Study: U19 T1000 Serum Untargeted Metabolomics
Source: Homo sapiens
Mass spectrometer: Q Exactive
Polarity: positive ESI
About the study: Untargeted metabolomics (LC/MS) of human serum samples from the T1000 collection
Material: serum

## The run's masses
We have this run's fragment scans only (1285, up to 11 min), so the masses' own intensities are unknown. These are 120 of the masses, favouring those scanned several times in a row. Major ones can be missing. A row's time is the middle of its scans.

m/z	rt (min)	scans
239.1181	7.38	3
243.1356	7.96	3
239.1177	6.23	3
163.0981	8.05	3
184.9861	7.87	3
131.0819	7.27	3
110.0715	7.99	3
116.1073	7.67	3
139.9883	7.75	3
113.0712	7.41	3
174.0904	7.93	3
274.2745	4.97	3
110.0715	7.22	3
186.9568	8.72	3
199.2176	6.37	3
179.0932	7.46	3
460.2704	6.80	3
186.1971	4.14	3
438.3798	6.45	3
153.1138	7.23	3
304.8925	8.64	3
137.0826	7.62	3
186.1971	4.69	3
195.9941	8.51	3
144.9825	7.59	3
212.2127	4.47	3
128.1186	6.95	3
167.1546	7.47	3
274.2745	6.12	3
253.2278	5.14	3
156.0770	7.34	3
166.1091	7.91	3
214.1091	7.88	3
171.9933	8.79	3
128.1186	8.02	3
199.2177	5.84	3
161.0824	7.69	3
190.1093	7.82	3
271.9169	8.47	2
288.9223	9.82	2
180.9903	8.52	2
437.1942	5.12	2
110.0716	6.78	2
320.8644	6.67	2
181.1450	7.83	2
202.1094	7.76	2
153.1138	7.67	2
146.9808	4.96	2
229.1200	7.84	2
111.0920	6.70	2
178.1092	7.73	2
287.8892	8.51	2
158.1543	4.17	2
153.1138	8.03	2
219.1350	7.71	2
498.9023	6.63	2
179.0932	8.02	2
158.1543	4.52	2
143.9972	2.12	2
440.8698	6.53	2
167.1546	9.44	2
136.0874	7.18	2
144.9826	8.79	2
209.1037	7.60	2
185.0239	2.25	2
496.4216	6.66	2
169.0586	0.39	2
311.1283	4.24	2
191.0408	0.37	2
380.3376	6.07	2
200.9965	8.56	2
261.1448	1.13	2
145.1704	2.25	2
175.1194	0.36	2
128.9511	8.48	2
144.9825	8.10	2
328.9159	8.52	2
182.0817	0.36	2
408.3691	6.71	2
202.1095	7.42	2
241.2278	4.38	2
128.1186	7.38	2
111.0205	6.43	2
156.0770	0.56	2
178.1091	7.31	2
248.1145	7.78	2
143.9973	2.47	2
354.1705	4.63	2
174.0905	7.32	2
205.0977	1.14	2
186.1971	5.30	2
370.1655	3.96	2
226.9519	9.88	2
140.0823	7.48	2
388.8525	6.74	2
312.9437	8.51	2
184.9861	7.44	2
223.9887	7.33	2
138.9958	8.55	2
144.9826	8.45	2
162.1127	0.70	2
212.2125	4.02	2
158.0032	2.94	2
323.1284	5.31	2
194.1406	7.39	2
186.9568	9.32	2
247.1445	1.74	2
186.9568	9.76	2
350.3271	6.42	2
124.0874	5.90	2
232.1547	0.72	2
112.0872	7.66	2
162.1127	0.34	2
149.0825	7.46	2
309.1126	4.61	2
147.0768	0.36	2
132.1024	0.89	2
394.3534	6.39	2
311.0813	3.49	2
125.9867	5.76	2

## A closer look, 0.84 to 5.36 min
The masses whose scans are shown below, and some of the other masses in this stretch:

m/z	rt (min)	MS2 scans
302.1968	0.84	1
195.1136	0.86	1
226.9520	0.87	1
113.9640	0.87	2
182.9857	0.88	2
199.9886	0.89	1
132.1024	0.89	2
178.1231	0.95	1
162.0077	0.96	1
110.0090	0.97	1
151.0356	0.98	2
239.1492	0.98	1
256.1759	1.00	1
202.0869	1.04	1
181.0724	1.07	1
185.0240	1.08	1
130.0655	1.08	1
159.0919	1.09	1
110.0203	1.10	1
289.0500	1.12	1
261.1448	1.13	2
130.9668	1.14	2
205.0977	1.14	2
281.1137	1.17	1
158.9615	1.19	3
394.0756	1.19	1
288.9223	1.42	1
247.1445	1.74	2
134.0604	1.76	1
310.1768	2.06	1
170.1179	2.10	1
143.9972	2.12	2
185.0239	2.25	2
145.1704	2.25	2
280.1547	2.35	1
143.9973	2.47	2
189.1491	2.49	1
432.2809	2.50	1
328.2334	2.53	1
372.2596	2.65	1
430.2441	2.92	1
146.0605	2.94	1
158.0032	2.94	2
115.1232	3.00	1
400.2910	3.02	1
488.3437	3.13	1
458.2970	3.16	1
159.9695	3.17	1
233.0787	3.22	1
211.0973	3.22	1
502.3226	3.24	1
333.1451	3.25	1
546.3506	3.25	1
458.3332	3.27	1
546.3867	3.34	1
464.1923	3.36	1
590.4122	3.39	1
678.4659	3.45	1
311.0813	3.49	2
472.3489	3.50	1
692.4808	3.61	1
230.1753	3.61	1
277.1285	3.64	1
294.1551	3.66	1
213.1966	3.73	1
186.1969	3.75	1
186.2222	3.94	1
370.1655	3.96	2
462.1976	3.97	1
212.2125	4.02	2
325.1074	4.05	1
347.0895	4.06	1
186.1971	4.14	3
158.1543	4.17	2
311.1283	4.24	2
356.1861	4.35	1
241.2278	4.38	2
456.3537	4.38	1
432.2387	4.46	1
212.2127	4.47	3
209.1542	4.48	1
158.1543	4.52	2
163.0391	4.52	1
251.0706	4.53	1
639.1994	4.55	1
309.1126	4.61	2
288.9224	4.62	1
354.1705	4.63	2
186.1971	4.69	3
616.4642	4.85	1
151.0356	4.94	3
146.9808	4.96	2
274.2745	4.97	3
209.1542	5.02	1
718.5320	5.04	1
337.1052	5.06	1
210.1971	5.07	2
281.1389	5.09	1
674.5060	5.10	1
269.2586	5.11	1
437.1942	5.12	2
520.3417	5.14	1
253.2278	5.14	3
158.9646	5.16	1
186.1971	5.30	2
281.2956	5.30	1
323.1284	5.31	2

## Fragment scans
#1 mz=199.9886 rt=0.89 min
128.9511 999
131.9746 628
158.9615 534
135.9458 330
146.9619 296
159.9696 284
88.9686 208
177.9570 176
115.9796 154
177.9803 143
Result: Reads as inorganic or metal-containing ion. (p = 0.80)

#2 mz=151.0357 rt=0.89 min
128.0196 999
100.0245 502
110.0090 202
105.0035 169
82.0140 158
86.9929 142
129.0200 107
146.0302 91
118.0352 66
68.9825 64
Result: Probably not a sample metabolite as such: magnesium adduct ion, MgC5H7N2O2+. (p = 0.79)

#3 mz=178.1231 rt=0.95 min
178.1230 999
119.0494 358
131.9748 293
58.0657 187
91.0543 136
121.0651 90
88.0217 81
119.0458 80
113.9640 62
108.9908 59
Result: Likely formula C11H15NO ([M+H]+, ion C11H16NO+).

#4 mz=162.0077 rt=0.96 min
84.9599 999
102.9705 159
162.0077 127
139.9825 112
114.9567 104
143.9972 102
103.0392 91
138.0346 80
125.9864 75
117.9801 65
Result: Reads as inorganic or metal-containing ion. (p = 0.80)

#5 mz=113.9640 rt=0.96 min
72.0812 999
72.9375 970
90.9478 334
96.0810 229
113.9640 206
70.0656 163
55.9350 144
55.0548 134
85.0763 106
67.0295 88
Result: Probably not a sample metabolite as such: iron adduct ion, FeC2H4NO+. This scan alone may not settle the call. (p = 0.95)

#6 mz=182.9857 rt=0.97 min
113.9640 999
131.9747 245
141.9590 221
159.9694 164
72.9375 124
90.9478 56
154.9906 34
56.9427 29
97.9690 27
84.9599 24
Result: Reads as inorganic or metal-containing ion. (p = 0.80)

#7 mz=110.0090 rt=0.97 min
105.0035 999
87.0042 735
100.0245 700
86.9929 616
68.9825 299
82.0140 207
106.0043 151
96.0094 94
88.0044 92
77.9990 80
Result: Probably not a sample metabolite as such: magnesium adduct ion, MgC3H4NO2+. (p = 0.96)

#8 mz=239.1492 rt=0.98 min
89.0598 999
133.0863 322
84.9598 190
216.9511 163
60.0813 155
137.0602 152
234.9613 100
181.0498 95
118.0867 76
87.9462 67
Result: Likely pentaethylene glycol, OCCOCCOCCOCCOCCO (C10H22O6, [M+H]+). (p = 0.81). Likely class: Organooxygen compounds.
Chance of each structure for C10H22O6 [M+H]+: pentaethylene glycol, OCCOCCOCCOCCOCCO (81%) | something else (19%)
Peaks: m/z 137.0602 C8H9O2+ | m/z 133.0863 C6H13O3+ from *CCOCCOCCO | m/z 89.0598 C4H9O2+ from *CCOCCO

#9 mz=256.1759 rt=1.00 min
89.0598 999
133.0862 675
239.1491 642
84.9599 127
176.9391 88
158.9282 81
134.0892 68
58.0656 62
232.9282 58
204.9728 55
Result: Appears at about the same time as scan 8, and together they fit one molecule, C10H22O6, as [M+H]+ there and [M+NH4]+ here. [M+NH4]+ of C10H22O6; best candidate, uncertain: pentaethylene glycol, OCCOCCOCCOCCOCCO. This ion alone may not settle the call. (p = 0.51).
Peaks: m/z 239.1491 C10H23O6+ (loss of NH3) | m/z 133.0862 C6H13O3+ | m/z 89.0598 C4H9O2+

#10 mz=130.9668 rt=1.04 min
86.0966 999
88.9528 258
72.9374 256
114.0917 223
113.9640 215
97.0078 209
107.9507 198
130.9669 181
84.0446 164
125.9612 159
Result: Probably not a sample metabolite as such: iron adduct ion, FeC2H5NO2+. (p = 0.97)

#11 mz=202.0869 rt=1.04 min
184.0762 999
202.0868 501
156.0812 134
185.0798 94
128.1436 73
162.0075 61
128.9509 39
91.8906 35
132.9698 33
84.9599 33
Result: Losses from the precursor: H2O to 184.0762, CH2O2 to 156.0812. Candidate ion formulas, none certain: C12H12NO2+ 0.90. Top candidate: [M+H]+ of C12H11NO2. If C12H12NO2+: assigned ions: 184.0762 C12H10NO+, 156.0812 C11H10N+.

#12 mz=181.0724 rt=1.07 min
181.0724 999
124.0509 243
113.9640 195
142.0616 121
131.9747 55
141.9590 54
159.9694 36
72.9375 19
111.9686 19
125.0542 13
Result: Likely Theophylline, Cn1c(=O)c2[nH]cnc2n(C)c1=O (C7H8N4O2, [M+H]+). (p = 0.86). Likely class: Imidazopyrimidines.
Chance of each structure for C7H8N4O2 [M+H]+: Theophylline, Cn1c(=O)c2[nH]cnc2n(C)c1=O (86%) | Paraxanthine, Cn1c(O)nc2ncn(C)c2c1=O (7%) | something else (7%)
Peaks: m/z 181.0724 C7H9N4O2+ (precursor) | m/z 142.0616 C5H8N3O2+ (loss of C2HN) | m/z 124.0509 C5H6N3O+ (loss of C2H3NO)

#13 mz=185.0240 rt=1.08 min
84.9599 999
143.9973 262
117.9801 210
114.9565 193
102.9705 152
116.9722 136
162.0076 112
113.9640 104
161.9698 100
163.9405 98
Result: Reads as inorganic or metal-containing ion. (p = 0.80)

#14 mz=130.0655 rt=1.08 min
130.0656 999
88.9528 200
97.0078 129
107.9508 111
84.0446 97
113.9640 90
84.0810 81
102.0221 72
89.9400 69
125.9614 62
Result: Tentative composition C9H8N+. Possibly formed in the source.

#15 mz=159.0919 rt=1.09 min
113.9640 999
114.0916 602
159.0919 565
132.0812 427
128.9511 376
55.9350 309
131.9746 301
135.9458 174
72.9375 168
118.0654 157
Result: Tentative composition C10H11N2+. Much of the strong signal is not assigned to this ion.

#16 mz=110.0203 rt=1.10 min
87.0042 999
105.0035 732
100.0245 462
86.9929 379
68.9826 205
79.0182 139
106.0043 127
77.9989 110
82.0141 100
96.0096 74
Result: Reads as inorganic or metal-containing ion. (p = 0.65)

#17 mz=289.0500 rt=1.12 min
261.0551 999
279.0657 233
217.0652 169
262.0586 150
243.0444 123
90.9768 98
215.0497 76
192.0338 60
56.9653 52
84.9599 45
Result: Losses from the precursor: CO to 261.0551, CH2O2 to 243.0444.

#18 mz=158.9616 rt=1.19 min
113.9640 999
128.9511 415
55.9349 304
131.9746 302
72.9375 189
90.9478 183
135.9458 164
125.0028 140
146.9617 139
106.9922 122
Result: Reads as salt cluster ion. (p = 0.80)

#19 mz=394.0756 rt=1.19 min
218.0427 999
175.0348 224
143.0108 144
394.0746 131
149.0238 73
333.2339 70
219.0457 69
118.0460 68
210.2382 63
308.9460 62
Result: Likely formula C15H17NO10 ([M+Na]+, ion C15H17NNaO10+). This scan alone may not settle the call. (p = 0.91).
Chance of each structure for C15H17NO10 [M+Na]+: O=C(O)CNC(=O)c1ccccc1OC1OC(C(=O)O)C(O)C(O)C1O (18%) | salicyluric beta-glucuronide, O=C(CNC(=O)c1ccccc1O)OC1OC(C(=O)O)C(O)C(O)C1O (3%) | something else (79%)
Peaks: m/z 394.0746 C15H17NNaO10+ (precursor) | m/z 218.0427 C9H9NNaO4+ | m/z 149.0238 C8H5O3+ | m/z 143.0108 C7H4NaO2+

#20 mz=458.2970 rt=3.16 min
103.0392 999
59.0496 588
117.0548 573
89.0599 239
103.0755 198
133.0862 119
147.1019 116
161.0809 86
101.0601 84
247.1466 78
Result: Likely formula C20H40O10 ([M+NH4]+, ion C20H44NO10+). (p = 0.97). Likely class: Carboxylic acids and derivatives.
Chance of each structure for C20H40O10 [M+NH4]+: COC(=O)COCCOCCOCCOCCOCCOCCOCCOC(C)C (18%) | CC(C)(C)OC(=O)COCCOCCOCCOCCOCCOCCOCCO (3%) | COCCOCCOCCOCCOCCOCCOCCOCC(=O)OC(C)C (in silico) (3%) | something else (76%)
Peaks: m/z 161.0809 C7H13O4+ | m/z 147.1019 C7H15O3+ | m/z 133.0862 C6H13O3+ | m/z 117.0548 C5H9O3+ | m/z 103.0755 C5H11O2+ | m/z 103.0392 C4H7O3+ | m/z 101.0601 C5H9O2+ | m/z 89.0599 C4H9O2+ | m/z 59.0496 C3H7O+

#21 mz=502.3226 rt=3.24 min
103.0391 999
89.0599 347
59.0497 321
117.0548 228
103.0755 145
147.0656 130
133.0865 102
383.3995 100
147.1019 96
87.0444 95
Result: Likely formula C22H44O11 ([M+NH4]+, ion C22H48NO11+). (p = 0.97). Likely class: Carboxylic acids and derivatives.
Chance of each structure for C22H44O11 [M+NH4]+: CC(C)(C)OC(=O)COCCOCCOCCOCCOCCOCCOCCOCCO (17%) | COCCOCCOCCOCCOCCOCCOCCOCCOCC(=O)OC(C)C (in silico) (4%) | something else (79%)
Peaks: m/z 147.1019 C7H15O3+ | m/z 147.0656 C6H11O4+ | m/z 133.0865 C6H13O3+ | m/z 117.0548 C5H9O3+ | m/z 103.0755 C5H11O2+ | m/z 103.0391 C4H7O3+ | m/z 89.0599 C4H9O2+ | m/z 87.0444 C4H7O2+ | m/z 59.0497 C3H7O+

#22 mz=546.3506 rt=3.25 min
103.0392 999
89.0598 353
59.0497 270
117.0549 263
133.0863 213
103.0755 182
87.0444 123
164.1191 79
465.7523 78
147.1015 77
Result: Likely formula C24H48O12 ([M+NH4]+, ion C24H52NO12+). (p = 0.93).
Chance of each structure for C24H48O12 [M+NH4]+: CC(C)(C)OC(=O)COCCOCCOCCOCCOCCOCCOCCOCCOCCO (16%) | COCCOCCOCCOCCOCCOCCOCCOCCOCCOCC(=O)OC(C)C (in silico) (5%) | something else (79%)
Peaks: m/z 147.1015 C7H15O3+ | m/z 133.0863 C6H13O3+ | m/z 117.0549 C5H9O3+ | m/z 103.0755 C5H11O2+ | m/z 103.0392 C4H7O3+ | m/z 89.0598 C4H9O2+ | m/z 87.0444 C4H7O2+ | m/z 59.0497 C3H7O+

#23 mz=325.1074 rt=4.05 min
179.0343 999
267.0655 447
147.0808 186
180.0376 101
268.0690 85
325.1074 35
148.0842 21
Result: Likely formula C19H16O5 ([M+H]+, ion C19H17O5+). (p = 1.00). Likely class: Coumarins and derivatives.
Chance of each structure for C19H16O5 [M+H]+: 6-hydroxywarfarin, CC(=O)CC(c1ccccc1)c1c(O)c2cc(O)ccc2oc1=O (46%) | 7-Hydroxywarfarin, CC(=O)CC(c1ccccc1)c1c(O)c2ccc(O)cc2oc1=O (25%) | R-8-Hydroxywarfarin, CC(=O)CC(c1ccccc1)c1c(O)c2cccc(O)c2oc1=O (17%) | something else (12%)
Peaks: m/z 325.1074 C19H17O5+ (precursor) | m/z 267.0655 C16H11O4+ (loss of C3H6O) | m/z 179.0343 C9H7O4+ | m/z 147.0808 C10H11O+

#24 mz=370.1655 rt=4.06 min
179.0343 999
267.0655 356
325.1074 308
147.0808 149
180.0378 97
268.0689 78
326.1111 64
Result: Composition C21H24NO5+; not identified further. (p = 0.98).
Peaks: m/z 325.1074 C19H17O5+ (loss of C2H7N) | m/z 267.0655 C16H11O4+ | m/z 179.0343 C9H7O4+ | m/z 147.0808 C10H11O+

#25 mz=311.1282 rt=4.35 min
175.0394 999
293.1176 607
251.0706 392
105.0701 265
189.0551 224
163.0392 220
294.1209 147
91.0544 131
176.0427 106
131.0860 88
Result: Composition C19H19O4+; not identified further. (p = 1.00). Likely class: Coumarins and derivatives.
Peaks: m/z 293.1176 C19H17O3+ (loss of H2O) | m/z 251.0706 C16H11O3+ (loss of C3H8O) | m/z 189.0551 C11H9O3+ | m/z 175.0394 C10H7O3+ | m/z 163.0392 C9H7O3+ | m/z 131.0860 C10H11+ | m/z 105.0701 C8H9+ | m/z 91.0544 C7H7+

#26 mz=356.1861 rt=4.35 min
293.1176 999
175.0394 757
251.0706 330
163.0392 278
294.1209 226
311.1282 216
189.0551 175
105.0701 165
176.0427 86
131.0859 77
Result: Likely formula C21H22O4 ([M+NH4]+, ion C21H26NO4+). (p = 0.97).
Peaks: m/z 311.1282 C19H19O4+ (loss of C2H7N) | m/z 293.1176 C19H17O3+ | m/z 189.0551 C11H9O3+ | m/z 175.0394 C10H7O3+ | m/z 163.0392 C9H7O3+ | m/z 131.0859 C10H11+ | m/z 105.0701 C8H9+

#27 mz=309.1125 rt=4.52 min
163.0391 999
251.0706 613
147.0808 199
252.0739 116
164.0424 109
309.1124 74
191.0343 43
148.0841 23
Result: Composition C19H17O4+; not identified further. (p = 1.00). Likely class: Coumarins and derivatives.
Peaks: m/z 309.1124 C19H17O4+ (precursor) | m/z 251.0706 C16H11O3+ (loss of C3H6O) | m/z 191.0343 C10H7O4+ | m/z 163.0391 C9H7O3+ | m/z 147.0808 C10H11O+

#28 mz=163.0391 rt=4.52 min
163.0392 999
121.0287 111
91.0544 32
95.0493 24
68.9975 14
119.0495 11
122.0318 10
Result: Composition C9H7O3+; not identified further. (p = 1.00). Likely class: Coumarins and derivatives.
Peaks: m/z 163.0392 C9H7O3+ (precursor) | m/z 121.0287 C7H5O2+ (loss of C2H2O) | m/z 119.0495 C8H7O+ (loss of CO2) | m/z 91.0544 C7H7+ (loss of C2O3) | m/z 68.9975 C3HO2+ (loss of C6H6O)

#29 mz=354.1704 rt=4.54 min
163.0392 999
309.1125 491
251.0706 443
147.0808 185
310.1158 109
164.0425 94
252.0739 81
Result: Tentative composition C21H24NO4+. (p = 0.74).
Peaks: m/z 309.1125 C19H17O4+ (loss of C2H7N) | m/z 251.0706 C16H11O3+ | m/z 163.0392 C9H7O3+ | m/z 147.0808 C10H11O+

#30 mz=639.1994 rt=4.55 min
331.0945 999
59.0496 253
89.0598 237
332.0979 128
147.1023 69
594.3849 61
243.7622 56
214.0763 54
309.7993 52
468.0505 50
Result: Likely formula C19H16O4 ([2M+Na]+, ion C38H32NaO8+). (p = 0.93). Likely class: Coumarins and derivatives. This ion alone may not settle the call.
Peaks: m/z 331.0945 C19H16NaO4+ | m/z 147.1023 C7H15O3+ | m/z 59.0496 C3H7O+

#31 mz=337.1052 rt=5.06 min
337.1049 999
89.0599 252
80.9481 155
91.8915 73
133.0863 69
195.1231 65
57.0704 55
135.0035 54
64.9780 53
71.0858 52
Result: Tentative composition C18H18NaO5+. This ion alone may not settle the call.

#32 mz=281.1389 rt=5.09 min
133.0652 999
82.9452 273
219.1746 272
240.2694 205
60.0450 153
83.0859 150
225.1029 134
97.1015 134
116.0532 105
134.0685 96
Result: Tentative composition C15H21O5+. (p = 0.82).
Peaks: m/z 133.0652 C9H9O+ | m/z 97.1015 C7H13+ | m/z 83.0859 C6H11+

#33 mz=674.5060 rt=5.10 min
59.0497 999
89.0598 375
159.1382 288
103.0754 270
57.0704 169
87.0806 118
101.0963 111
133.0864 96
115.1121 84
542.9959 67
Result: Likely formula C33H68O12 ([M+NH4]+, ion C33H72NO12+). (p = 0.88). Likely class: Organooxygen compounds.
Peaks: m/z 159.1382 C9H19O2+ | m/z 133.0864 C6H13O3+ | m/z 115.1121 C7H15O+ | m/z 103.0754 C5H11O2+ | m/z 101.0963 C6H13O+ | m/z 89.0598 C4H9O2+ | m/z 87.0806 C5H11O+ | m/z 59.0497 C3H7O+ | m/z 57.0704 C4H9+

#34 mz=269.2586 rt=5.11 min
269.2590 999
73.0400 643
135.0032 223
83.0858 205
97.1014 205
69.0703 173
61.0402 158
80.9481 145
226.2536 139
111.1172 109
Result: Tentative composition C16H33N2O+. (p = 0.62).
Peaks: m/z 269.2590 C16H33N2O+ (precursor) | m/z 226.2536 C15H32N+ (loss of HNCO) | m/z 111.1172 C8H15+ | m/z 97.1014 C7H13+ | m/z 83.0858 C6H11+ | m/z 73.0400 C2H5N2O+ | m/z 69.0703 C5H9+

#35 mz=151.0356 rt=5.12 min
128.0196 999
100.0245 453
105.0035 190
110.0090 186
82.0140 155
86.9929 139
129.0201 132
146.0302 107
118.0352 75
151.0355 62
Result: Probably not a sample metabolite as such: magnesium adduct ion, MgC5H7N2O2+. (p = 0.79)

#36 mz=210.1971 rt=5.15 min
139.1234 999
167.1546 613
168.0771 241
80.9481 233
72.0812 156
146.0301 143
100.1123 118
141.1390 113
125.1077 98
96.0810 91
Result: Tentative composition C12H24N3+. (p = 0.58).
Peaks: m/z 167.1546 C10H19N2+ (loss of C2H5N) | m/z 141.1390 C8H17N2+ (loss of C4H7N) | m/z 139.1234 C8H15N2+ (loss of C4H9N) | m/z 125.1077 C7H13N2+ (loss of C5H11N) | m/z 100.1123 C6H14N+ | m/z 96.0810 C6H10N+ | m/z 72.0812 C4H10N+

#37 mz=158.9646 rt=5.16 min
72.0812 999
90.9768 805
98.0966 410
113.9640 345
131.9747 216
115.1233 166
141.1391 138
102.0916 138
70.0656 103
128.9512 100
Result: Reads as salt cluster ion. This scan alone may not settle the call. (p = 0.78)

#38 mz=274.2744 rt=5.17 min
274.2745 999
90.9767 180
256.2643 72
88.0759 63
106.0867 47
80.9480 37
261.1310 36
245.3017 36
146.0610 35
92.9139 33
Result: Composition C16H36NO2+; not identified further.

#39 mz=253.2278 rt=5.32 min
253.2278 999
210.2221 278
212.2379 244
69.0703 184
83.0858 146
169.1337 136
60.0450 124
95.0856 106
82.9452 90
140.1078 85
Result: Tentative composition C15H29N2O+. (p = 0.62).
Peaks: m/z 253.2278 C15H29N2O+ (precursor) | m/z 210.2221 C14H28N+ (loss of HNCO) | m/z 169.1337 C9H17N2O+ (loss of C6H12) | m/z 140.1078 C8H14NO+ | m/z 95.0856 C7H11+ | m/z 83.0858 C6H11+ | m/z 69.0703 C5H9+ | m/z 60.0450 C2H6NO+

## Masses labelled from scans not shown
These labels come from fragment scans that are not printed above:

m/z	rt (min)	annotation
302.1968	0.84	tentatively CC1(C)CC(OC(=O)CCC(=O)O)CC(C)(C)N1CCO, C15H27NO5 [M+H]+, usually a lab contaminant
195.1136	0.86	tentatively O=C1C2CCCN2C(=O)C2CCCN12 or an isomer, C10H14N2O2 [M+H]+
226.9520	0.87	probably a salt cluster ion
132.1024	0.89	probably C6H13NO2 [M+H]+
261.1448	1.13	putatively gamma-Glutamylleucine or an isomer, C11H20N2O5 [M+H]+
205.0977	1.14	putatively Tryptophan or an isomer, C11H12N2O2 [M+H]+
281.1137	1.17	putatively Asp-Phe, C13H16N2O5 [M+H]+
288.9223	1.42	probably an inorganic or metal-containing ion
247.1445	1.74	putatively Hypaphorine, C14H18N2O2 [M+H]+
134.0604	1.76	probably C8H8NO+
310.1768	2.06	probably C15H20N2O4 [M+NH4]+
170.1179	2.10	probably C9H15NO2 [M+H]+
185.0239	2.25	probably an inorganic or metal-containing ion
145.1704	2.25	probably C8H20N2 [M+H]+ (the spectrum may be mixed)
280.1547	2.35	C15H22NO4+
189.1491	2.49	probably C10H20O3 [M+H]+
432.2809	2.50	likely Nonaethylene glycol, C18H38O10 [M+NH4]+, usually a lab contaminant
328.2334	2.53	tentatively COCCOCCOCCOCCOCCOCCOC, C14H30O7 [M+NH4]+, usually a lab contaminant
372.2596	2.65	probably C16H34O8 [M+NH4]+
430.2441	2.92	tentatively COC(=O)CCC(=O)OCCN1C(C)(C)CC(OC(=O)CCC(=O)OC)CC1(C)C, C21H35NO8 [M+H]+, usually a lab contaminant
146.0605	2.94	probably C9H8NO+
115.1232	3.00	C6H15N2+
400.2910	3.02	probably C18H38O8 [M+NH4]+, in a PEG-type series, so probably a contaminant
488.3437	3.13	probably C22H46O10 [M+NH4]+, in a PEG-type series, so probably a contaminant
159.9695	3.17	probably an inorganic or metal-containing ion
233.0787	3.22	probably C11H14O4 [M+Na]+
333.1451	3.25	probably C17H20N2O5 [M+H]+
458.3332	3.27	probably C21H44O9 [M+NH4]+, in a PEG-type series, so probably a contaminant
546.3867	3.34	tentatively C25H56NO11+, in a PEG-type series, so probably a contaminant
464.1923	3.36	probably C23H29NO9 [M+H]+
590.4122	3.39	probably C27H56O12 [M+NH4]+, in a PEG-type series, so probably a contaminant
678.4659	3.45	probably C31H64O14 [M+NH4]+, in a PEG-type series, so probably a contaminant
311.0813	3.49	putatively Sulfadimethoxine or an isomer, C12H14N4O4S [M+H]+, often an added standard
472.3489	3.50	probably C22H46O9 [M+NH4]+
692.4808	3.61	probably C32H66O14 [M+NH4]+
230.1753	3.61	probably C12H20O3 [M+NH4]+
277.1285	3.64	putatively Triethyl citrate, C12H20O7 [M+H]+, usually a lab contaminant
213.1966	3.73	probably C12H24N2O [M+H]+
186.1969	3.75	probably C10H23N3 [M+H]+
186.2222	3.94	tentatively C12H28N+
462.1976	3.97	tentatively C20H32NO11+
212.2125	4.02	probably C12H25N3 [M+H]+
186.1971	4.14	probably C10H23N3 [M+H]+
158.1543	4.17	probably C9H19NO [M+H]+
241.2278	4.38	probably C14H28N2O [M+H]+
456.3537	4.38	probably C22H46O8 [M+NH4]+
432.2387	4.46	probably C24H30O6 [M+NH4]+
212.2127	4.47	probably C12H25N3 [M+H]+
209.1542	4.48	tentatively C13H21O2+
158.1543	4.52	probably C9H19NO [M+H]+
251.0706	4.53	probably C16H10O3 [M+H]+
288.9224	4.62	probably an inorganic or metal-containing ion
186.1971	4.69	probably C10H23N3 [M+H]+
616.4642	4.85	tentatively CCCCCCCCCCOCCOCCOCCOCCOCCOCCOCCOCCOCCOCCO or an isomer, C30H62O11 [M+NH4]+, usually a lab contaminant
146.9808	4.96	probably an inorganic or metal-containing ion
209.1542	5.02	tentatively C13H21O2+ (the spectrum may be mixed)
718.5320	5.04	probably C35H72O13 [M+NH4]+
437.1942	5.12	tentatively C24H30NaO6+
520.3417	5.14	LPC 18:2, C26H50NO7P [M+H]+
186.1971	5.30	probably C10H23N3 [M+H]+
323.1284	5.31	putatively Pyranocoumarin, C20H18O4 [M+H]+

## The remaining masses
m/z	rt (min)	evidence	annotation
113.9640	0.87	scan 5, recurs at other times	probably an iron adduct ion (perhaps background, or a peak's tail)
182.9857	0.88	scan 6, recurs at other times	probably an inorganic or metal-containing ion (perhaps background, or a peak's tail)
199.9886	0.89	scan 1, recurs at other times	probably an inorganic or metal-containing ion (perhaps background, or a peak's tail)
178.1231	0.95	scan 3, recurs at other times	probably C11H15NO [M+H]+ (perhaps background, or a peak's tail)
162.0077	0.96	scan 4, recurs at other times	probably an inorganic or metal-containing ion (perhaps background, or a peak's tail)
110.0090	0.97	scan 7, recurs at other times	probably a magnesium adduct ion (perhaps background, or a peak's tail)
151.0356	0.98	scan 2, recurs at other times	probably a magnesium adduct ion (perhaps background, or a peak's tail)
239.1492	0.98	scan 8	likely pentaethylene glycol, C10H22O6 [M+H]+, usually a lab contaminant
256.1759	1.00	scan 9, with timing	probably [M+NH4]+ of the molecule that gives 239.1492 (likely pentaethylene glycol), usually a lab contaminant
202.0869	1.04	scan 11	unassigned
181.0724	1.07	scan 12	likely Theophylline, C7H8N4O2 [M+H]+
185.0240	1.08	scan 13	probably an inorganic or metal-containing ion
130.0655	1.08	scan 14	tentatively C9H8N+
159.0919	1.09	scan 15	tentatively C10H11N2+ (the spectrum may be mixed)
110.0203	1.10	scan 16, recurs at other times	probably an inorganic or metal-containing ion (perhaps background, or a peak's tail)
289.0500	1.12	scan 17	unassigned
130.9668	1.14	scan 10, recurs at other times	probably an iron adduct ion (perhaps background, or a peak's tail)
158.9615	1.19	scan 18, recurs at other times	probably a salt cluster ion (perhaps background, or a peak's tail)
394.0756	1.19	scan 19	probably C15H17NO10 [M+Na]+
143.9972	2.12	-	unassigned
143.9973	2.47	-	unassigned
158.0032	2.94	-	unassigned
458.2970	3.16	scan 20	probably C20H40O10 [M+NH4]+
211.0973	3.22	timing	probably [M+H]+ of the molecule that gives 233.0787 (C11H14O4)
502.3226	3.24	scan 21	probably C22H44O11 [M+NH4]+
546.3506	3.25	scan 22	probably C24H48O12 [M+NH4]+
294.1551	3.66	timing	probably [M+NH4]+ of the molecule that gives 277.1285 (putatively Triethyl citrate), usually a lab contaminant
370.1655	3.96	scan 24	C21H24NO5+
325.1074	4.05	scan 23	probably C19H16O5 [M+H]+
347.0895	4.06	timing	probably [M+Na]+ of the molecule that gives 325.1074 (C19H16O5)
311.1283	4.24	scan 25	C19H19O4+
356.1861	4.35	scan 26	probably C21H22O4 [M+NH4]+
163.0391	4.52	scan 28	C9H7O3+
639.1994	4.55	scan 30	probably C19H16O4 [2M+Na]+
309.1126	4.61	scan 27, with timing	probably [M+H]+ of the molecule that gives 639.1994 (C19H16O4)
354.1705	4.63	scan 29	tentatively C21H24NO4+
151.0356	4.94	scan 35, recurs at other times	probably a magnesium adduct ion (perhaps background, or a peak's tail)
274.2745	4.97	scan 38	probably C16H36NO2+
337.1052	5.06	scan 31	tentatively C18H18NaO5+
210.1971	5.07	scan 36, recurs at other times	tentatively C12H24N3+ (perhaps background, or a peak's tail)
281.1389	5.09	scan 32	tentatively C15H21O5+
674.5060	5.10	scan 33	probably C33H68O12 [M+NH4]+
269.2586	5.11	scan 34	tentatively C16H33N2O+
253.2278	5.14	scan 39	tentatively C15H29N2O+
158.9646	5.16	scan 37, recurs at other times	probably a salt cluster ion (perhaps background, or a peak's tail)
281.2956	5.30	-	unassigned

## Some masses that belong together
- At 0.98 min, 2 masses probably come from one molecule, likely pentaethylene glycol (C10H22O6), usually a lab contaminant: 239.1492 [M+H]+ and 256.1759 [M+NH4]+.
- At 3.22 min, 2 masses probably come from one molecule, C11H14O4: 233.0787 [M+Na]+ and 211.0973 [M+H]+.
- At 3.64 min, 2 masses probably come from one molecule, putatively Triethyl citrate (C12H20O7), usually a lab contaminant: 277.1285 [M+H]+ and 294.1551 [M+NH4]+.
- At 4.05 min, 2 masses probably come from one molecule, C19H16O5: 325.1074 [M+H]+ and 347.0895 [M+Na]+.
- At 4.55 min, 2 masses probably come from one molecule, C19H16O4: 639.1994 [2M+Na]+ and 309.1126 [M+H]+.